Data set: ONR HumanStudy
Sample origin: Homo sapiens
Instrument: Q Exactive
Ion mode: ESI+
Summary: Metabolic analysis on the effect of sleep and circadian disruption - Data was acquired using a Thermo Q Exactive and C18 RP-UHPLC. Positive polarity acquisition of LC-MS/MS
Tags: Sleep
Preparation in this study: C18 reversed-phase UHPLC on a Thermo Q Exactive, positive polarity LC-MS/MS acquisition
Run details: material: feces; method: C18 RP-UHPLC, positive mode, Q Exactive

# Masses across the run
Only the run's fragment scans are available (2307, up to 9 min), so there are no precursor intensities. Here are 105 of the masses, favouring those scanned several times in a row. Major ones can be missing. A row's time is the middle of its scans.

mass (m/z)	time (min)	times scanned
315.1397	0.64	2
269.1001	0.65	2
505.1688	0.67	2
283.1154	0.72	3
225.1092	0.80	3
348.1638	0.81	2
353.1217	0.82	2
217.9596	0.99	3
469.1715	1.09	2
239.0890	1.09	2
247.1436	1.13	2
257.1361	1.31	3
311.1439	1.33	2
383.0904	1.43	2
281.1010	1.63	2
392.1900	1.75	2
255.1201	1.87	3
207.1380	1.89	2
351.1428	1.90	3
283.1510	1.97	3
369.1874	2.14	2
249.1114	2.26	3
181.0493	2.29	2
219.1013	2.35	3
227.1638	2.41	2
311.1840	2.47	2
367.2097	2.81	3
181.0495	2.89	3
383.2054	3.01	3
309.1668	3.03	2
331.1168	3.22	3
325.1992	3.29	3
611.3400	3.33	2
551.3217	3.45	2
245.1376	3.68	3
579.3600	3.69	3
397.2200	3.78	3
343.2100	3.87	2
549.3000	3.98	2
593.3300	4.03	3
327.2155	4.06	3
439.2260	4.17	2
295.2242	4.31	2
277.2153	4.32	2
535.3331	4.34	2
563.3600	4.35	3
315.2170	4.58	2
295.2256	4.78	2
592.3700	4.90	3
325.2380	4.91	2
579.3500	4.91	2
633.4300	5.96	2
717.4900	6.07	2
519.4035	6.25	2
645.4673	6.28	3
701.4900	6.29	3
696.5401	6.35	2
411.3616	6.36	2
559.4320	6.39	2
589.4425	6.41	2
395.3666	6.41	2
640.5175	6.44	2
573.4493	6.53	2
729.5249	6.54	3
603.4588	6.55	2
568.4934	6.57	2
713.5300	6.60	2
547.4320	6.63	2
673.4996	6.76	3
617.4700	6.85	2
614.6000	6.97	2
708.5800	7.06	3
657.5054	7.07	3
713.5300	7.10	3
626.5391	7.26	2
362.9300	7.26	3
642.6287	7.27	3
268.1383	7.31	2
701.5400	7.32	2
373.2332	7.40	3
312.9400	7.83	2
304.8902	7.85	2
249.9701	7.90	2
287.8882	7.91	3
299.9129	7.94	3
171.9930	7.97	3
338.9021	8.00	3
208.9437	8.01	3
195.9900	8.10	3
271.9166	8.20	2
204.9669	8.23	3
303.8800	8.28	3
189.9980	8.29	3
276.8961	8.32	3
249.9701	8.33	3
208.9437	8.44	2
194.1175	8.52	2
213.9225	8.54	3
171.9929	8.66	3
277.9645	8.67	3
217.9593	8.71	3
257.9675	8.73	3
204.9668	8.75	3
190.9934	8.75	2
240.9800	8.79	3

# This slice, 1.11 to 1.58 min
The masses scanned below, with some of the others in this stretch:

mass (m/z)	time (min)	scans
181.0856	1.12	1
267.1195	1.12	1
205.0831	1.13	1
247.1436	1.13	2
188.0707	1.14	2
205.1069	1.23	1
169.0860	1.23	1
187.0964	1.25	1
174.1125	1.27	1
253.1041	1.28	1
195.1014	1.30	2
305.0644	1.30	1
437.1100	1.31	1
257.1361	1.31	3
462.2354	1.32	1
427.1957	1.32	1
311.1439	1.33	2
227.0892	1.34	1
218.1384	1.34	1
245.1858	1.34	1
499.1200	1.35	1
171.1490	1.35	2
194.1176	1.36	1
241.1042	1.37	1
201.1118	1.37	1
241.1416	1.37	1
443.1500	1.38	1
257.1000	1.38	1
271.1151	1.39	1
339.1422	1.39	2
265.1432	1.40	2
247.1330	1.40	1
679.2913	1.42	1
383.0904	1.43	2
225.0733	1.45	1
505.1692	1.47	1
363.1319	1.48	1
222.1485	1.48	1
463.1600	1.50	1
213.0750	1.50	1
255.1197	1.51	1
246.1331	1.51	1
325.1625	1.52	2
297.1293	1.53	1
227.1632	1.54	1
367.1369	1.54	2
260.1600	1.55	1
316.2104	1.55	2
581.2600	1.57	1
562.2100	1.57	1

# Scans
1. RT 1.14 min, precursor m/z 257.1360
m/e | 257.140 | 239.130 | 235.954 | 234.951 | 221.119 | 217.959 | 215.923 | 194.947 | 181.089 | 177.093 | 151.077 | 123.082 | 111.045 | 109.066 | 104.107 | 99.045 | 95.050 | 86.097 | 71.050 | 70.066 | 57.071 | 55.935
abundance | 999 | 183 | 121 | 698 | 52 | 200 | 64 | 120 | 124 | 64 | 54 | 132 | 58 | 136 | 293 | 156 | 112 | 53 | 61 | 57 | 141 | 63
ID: By mass alone: 104.107 C5H14NO+, 86.097 C5H12N+, 70.066 C4H8N+, 57.071 C4H9+. Possible markers: 104.107 (choline). No formula scored well. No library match.

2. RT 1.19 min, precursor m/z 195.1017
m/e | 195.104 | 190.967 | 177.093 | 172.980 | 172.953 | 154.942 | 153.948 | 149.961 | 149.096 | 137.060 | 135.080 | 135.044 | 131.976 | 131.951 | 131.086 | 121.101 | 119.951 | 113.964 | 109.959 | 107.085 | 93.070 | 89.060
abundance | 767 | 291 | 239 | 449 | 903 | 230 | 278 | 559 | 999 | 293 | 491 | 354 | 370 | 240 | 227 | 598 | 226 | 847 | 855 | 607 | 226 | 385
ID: Mass differences fit C2H4O2 to 135.080, CH2O2 + H2O to 131.086. By mass alone: 131.086 C10H11+, 107.085 C8H11+, 93.070 C7H9+, 89.060 C4H9O2+. Possible markers: 89.060 (polyethylene glycol unit). No formula scored well. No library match.

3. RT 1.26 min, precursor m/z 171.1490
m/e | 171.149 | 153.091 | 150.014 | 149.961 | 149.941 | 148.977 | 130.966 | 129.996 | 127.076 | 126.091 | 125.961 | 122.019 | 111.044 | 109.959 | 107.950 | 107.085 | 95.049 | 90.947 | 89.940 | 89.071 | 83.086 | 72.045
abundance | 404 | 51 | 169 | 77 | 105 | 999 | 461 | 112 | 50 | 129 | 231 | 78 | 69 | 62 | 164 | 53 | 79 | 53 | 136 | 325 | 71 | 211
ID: Tentative composition C9H19N2O+. A better scan would help confirm this. Some main peaks are unassigned, so the spectrum may be mixed.

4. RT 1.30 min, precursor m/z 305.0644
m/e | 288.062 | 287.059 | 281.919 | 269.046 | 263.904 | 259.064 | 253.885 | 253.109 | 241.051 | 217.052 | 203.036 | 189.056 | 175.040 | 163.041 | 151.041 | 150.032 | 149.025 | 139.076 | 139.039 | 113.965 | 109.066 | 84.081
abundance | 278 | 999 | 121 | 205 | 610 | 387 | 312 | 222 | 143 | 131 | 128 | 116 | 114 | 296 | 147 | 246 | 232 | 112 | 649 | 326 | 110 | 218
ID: By mass alone: 109.066 C7H9O+, 84.081 C5H10N+. Possible markers: 84.081 (lysine or pipecolate immonium). No formula scored well. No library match.

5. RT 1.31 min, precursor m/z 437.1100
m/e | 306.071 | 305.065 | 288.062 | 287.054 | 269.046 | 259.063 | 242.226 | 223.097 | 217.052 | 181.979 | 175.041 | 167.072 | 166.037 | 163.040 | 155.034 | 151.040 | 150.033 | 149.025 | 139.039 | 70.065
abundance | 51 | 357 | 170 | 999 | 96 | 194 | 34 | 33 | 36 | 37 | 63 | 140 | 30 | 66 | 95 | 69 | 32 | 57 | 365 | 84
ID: The ion is C20H21O11+.
Peak formulas, by exact mass:
- 139.039: C7H7O3+
- 149.025: C8H5O3+
- 155.034: C7H7O4+
- 163.040: C9H7O3+
- 269.046: C15H9O5+
- 287.054: C15H11O6+
- 305.065: C15H13O7+

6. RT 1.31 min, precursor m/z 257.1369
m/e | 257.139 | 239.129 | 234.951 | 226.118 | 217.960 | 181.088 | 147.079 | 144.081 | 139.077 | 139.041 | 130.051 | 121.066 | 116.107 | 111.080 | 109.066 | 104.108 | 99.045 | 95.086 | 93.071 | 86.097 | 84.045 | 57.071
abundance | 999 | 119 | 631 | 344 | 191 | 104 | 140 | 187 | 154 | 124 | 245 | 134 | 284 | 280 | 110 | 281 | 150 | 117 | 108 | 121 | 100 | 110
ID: Mass differences fit C6H10O4 to 111.080. By mass alone: 144.081 C10H10N+, 104.108 C5H14NO+, 95.086 C7H11+, 93.071 C7H9+, 86.097 C5H12N+, 84.045 C4H6NO+, 57.071 C4H9+. Possible markers: 104.108 (choline), 86.097 (leucine or isoleucine immonium), 84.045 (glutamate or glutamine fragment). No formula scored well. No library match.

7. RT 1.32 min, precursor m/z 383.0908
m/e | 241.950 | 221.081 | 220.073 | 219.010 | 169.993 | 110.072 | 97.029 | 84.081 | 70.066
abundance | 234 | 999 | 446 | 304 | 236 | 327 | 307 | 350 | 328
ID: By mass alone: 97.029 C5H5O2+, 84.081 C5H10N+, 70.066 C4H8N+. Possible markers: 84.081 (lysine or pipecolate immonium), 70.066 (proline immonium). Tentative formulas, best first: C16H19N2O7S+ 0.48. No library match.

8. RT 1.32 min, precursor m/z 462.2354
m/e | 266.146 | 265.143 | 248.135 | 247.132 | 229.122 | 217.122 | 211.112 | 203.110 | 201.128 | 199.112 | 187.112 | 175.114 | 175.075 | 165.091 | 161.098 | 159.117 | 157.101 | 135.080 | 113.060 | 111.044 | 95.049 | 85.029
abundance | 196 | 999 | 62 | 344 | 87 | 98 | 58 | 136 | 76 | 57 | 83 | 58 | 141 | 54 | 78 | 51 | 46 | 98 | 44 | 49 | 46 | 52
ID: Tentative composition C21H36NO10+. Another ion of the same compound would help confirm this.
Peak formulas, by exact mass:
- 85.029: C4H5O2+
- 95.049: C6H7O+
- 111.044: C6H7O2+
- 113.060: C6H9O2+
- 135.080: C9H11O+
- 157.101: C12H13+
- 159.117: C12H15+
- 165.091: C10H13O2+
- 175.075: C11H11O2+
- 187.112: C13H15O+
- 199.112: C14H15O+
- 201.128: C14H17O+
- 211.112: C15H15O+
- 217.122: C14H17O2+
- 229.122: C15H17O2+
- 247.132: C15H19O3+
- 265.143: C15H21O4+

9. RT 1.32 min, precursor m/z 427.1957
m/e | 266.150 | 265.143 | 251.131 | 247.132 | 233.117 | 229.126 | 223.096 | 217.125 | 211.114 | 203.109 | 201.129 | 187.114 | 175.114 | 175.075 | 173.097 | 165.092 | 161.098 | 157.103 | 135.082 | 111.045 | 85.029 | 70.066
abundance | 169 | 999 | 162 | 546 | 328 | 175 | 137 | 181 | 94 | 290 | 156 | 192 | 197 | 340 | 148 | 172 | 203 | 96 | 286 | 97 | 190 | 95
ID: Ion C21H31O9+, likely [M+H]+ of C21H30O9; structure open.
Peak formulas, by exact mass:
- 85.029: C4H5O2+
- 111.045: C6H7O2+
- 173.097: C12H13O+
- 175.075: C11H11O2+
- 201.129: C14H17O+
- 223.096: C12H15O4+
- 233.117: C14H17O3+
- 247.132: C15H19O3+
- 265.143: C15H21O4+

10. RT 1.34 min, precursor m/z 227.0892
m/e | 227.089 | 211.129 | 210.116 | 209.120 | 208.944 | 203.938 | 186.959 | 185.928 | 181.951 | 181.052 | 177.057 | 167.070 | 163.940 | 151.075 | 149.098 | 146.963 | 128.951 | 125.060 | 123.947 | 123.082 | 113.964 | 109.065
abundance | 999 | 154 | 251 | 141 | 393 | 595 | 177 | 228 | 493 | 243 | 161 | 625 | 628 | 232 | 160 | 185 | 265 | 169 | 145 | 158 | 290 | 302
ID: No formula scored well. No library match.

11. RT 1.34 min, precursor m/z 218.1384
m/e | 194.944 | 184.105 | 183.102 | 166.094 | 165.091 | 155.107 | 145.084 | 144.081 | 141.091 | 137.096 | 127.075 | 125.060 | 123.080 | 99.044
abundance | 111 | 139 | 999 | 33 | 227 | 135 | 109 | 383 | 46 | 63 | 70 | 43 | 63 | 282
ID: Ion C10H20NO4+, likely [M+NH4]+ of C10H16O4; structure open.
Peak formulas, by exact mass:
- 99.044: C5H7O2+
- 125.060: C7H9O2+
- 127.075: C7H11O2+ (C3H9NO2 lost)
- 137.096: C9H13O+
- 141.091: C8H13O2+ (C2H7NO2 lost)
- 155.107: C9H15O2+ (CH5NO2 lost)
- 165.091: C10H13O2+ (2 H2O + NH3 lost)
- 183.102: C10H15O3+ (H2O + NH3 lost)
Ranked candidates for C10H16O4 [M+NH4]+:
- 0.44 6,9-dioxo-decanoic acid, CC(=O)CCC(=O)CCCCC(=O)O
- 0.56 none of these

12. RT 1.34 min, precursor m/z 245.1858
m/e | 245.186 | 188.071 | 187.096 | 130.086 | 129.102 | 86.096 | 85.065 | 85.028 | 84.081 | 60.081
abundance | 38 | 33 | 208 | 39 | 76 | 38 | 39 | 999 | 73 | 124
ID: The ion is C12H25N2O3+.
Peak formulas, by exact mass:
- 60.081: C3H10N+
- 84.081: C5H10N+
- 85.028: C4H5O2+
- 129.102: C6H13N2O+
- 245.186: C12H25N2O3+ precursor

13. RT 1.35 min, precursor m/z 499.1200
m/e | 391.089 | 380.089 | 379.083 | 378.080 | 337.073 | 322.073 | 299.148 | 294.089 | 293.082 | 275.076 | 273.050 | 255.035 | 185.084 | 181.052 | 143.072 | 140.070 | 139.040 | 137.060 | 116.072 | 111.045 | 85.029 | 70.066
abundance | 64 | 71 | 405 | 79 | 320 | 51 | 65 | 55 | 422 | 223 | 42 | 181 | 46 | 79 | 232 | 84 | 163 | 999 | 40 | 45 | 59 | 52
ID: By mass alone: 85.029 C4H5O2+, 70.066 C4H8N+. No formula scored well. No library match.

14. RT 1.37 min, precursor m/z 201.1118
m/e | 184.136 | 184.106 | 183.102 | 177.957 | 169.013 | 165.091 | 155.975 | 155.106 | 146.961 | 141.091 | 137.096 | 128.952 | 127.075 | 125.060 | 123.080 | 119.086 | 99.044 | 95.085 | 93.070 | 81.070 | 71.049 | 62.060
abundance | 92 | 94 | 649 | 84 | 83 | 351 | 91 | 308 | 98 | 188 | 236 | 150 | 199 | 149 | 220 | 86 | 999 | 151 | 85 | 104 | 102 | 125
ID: Elutes with scan 11, and the two masses fit one molecule, C10H16O4, as [M+NH4]+ there and [M+H]+ here. So this ion is probably C10H17O4+.
Peak formulas, by exact mass:
- 71.049: C4H7O+
- 81.070: C6H9+
- 93.070: C7H9+
- 95.085: C7H11+
- 99.044: C5H7O2+
- 119.086: C9H11+
- 125.060: C7H9O2+ (C3H8O2 lost)
- 127.075: C7H11O2+ (C3H6O2 lost)
- 137.096: C9H13O+ (CH2O2 + H2O lost)
- 141.091: C8H13O2+ (C2H4O2 lost)
- 155.106: C9H15O2+ (CH2O2 lost)
- 165.091: C10H13O2+ (2 H2O lost)
- 183.102: C10H15O3+ (H2O lost)
Ranked candidates for C10H16O4 [M+H]+:
- 0.31 6,9-dioxo-decanoic acid, CC(=O)CCC(=O)CCCCC(=O)O
- 0.69 none of these

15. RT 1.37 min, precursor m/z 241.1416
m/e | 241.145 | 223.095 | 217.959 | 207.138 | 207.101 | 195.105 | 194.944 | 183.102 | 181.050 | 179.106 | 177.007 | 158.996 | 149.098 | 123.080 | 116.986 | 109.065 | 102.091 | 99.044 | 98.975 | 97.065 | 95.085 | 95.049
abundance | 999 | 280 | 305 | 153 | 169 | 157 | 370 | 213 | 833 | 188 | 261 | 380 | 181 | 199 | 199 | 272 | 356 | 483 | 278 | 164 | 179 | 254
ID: By mass alone: 95.085 C7H11+. No formula scored well. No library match.

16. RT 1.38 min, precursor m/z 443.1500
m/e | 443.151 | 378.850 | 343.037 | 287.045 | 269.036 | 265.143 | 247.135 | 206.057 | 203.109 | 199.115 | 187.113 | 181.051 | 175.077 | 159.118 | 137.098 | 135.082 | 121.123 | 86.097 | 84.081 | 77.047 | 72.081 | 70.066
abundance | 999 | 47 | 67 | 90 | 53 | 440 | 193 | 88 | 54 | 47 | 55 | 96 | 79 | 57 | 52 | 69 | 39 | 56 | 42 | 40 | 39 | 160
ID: By mass alone: 86.097 C5H12N+, 84.081 C5H10N+, 72.081 C4H10N+, 70.066 C4H8N+. Possible markers: 70.066 (proline immonium). No formula scored well. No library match.

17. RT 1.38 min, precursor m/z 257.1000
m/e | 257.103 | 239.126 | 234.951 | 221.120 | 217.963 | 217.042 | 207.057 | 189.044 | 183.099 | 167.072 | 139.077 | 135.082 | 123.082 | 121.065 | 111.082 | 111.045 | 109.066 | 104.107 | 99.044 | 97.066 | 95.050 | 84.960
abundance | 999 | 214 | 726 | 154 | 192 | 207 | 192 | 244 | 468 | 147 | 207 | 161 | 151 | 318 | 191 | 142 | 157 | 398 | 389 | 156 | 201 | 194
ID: Mass differences fit C2H2O3 to 183.099. By mass alone: 111.082 C7H11O+, 104.107 C5H14NO+, 97.066 C6H9O+, 95.050 C6H7O+. Possible markers: 104.107 (choline). No formula scored well. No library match.

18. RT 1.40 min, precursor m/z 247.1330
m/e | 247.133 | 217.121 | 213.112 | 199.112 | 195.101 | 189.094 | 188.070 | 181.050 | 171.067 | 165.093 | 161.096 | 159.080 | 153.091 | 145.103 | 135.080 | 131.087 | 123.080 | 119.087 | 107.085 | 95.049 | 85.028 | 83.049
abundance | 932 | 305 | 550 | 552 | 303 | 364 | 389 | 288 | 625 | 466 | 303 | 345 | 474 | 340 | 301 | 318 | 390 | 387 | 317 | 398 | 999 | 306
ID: The ion is C15H19O3+.
Peak formulas, by exact mass:
- 83.049: C5H7O+
- 85.028: C4H5O2+
- 95.049: C6H7O+
- 107.085: C8H11+
- 119.087: C9H11+
- 135.080: C9H11O+
- 153.091: C9H13O2+ (C6H6O lost)
- 159.080: C11H11O+ (C4H8O2 lost)
- 161.096: C11H13O+ (C4H6O2 lost)
- 195.101: C11H15O3+ (C4H4 lost)
- 199.112: C14H15O+ (CH4O2 lost)
- 217.121: C14H17O2+ (CH2O lost)
- 247.133: C15H19O3+ precursor

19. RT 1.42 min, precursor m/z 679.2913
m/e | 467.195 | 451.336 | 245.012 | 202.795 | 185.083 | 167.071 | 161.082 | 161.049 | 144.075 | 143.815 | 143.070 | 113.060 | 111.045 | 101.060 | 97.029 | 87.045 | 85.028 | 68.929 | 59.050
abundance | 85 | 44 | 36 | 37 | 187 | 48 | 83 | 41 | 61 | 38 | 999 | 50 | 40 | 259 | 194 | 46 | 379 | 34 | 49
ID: By mass alone: 97.029 C5H5O2+, 85.028 C4H5O2+. No formula scored well. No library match.

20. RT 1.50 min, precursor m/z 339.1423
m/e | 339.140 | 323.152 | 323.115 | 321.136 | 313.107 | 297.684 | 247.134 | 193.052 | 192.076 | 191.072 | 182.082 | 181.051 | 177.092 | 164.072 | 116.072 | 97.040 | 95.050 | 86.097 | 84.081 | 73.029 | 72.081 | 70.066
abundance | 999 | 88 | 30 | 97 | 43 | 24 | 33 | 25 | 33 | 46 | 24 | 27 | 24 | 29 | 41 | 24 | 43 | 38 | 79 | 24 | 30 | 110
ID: Mass differences fit C6H10O5 to 177.092. By mass alone: 116.072 C5H10NO2+, 97.040 C4H5N2O+, 95.050 C6H7O+, 86.097 C5H12N+, 84.081 C5H10N+, 73.029 C3H5O2+, 72.081 C4H10N+, 70.066 C4H8N+. Possible markers: 86.097 (leucine or isoleucine immonium), 84.081 (lysine or pipecolate immonium), 70.066 (proline immonium). No formula scored well. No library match.

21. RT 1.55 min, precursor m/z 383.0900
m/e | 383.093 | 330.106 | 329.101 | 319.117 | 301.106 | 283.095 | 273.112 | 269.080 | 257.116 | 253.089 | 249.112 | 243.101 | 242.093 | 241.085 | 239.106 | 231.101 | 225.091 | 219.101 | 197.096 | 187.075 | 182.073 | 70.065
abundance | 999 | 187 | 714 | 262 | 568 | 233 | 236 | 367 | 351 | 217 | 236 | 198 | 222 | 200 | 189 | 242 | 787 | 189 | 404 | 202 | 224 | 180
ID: By mass alone: 70.065 C4H8N+. Possible markers: 70.065 (proline immonium). No formula scored well. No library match.

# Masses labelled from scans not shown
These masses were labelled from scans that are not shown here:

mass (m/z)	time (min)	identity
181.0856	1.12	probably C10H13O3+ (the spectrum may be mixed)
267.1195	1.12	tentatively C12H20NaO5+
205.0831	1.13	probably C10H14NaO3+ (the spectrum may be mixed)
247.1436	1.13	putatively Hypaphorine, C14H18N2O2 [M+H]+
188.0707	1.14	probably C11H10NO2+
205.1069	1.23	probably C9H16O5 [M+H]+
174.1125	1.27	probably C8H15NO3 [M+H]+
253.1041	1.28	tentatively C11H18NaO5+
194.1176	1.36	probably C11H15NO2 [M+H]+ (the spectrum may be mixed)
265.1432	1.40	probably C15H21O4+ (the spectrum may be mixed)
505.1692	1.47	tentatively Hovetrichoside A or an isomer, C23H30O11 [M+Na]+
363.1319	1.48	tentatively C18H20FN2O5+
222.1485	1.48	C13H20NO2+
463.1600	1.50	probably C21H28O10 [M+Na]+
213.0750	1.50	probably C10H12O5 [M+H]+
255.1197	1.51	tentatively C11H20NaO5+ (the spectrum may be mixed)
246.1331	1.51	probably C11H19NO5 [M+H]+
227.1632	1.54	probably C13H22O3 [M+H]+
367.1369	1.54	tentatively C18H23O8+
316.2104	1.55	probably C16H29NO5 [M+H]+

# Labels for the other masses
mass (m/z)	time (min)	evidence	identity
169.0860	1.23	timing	probably [M+H-2H2O]+ of the molecule that gives 205.1069 (C9H16O5)
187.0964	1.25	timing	probably [M+H-H2O]+ of the molecule that gives 205.1069 (C9H16O5)
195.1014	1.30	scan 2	unknown
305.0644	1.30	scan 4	unknown
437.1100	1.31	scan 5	C20H21O11+
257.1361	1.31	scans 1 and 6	unknown
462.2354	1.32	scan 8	tentatively C21H36NO10+
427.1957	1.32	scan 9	probably C21H30O9 [M+H]+
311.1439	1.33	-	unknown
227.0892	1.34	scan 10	unknown
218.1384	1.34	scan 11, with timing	probably [M+NH4]+ of the molecule that gives 201.1118 (C10H16O4)
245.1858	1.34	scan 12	C12H25N2O3+
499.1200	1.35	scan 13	unknown
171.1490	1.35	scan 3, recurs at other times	tentatively C9H19N2O+ (the spectrum may be mixed) (perhaps background, or a peak's tail)
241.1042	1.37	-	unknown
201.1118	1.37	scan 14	probably C10H16O4 [M+H]+
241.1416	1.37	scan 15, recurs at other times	unknown (perhaps background, or a peak's tail)
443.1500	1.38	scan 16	unknown
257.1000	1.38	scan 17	unknown
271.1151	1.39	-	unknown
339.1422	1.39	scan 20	unknown
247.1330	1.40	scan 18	C15H19O3+
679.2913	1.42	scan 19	unknown
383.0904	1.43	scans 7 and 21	unknown
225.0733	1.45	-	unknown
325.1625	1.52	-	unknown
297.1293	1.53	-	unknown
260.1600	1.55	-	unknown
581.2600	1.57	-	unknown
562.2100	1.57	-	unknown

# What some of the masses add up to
- At 1.23 min, 3 masses probably come from one molecule, C9H16O5: 205.1069 [M+H]+, 187.0964 [M+H-H2O]+ and 169.0860 [M+H-2H2O]+.
- At 1.37 min, 2 masses probably come from one molecule, C10H16O4: 201.1118 [M+H]+ and 218.1384 [M+NH4]+.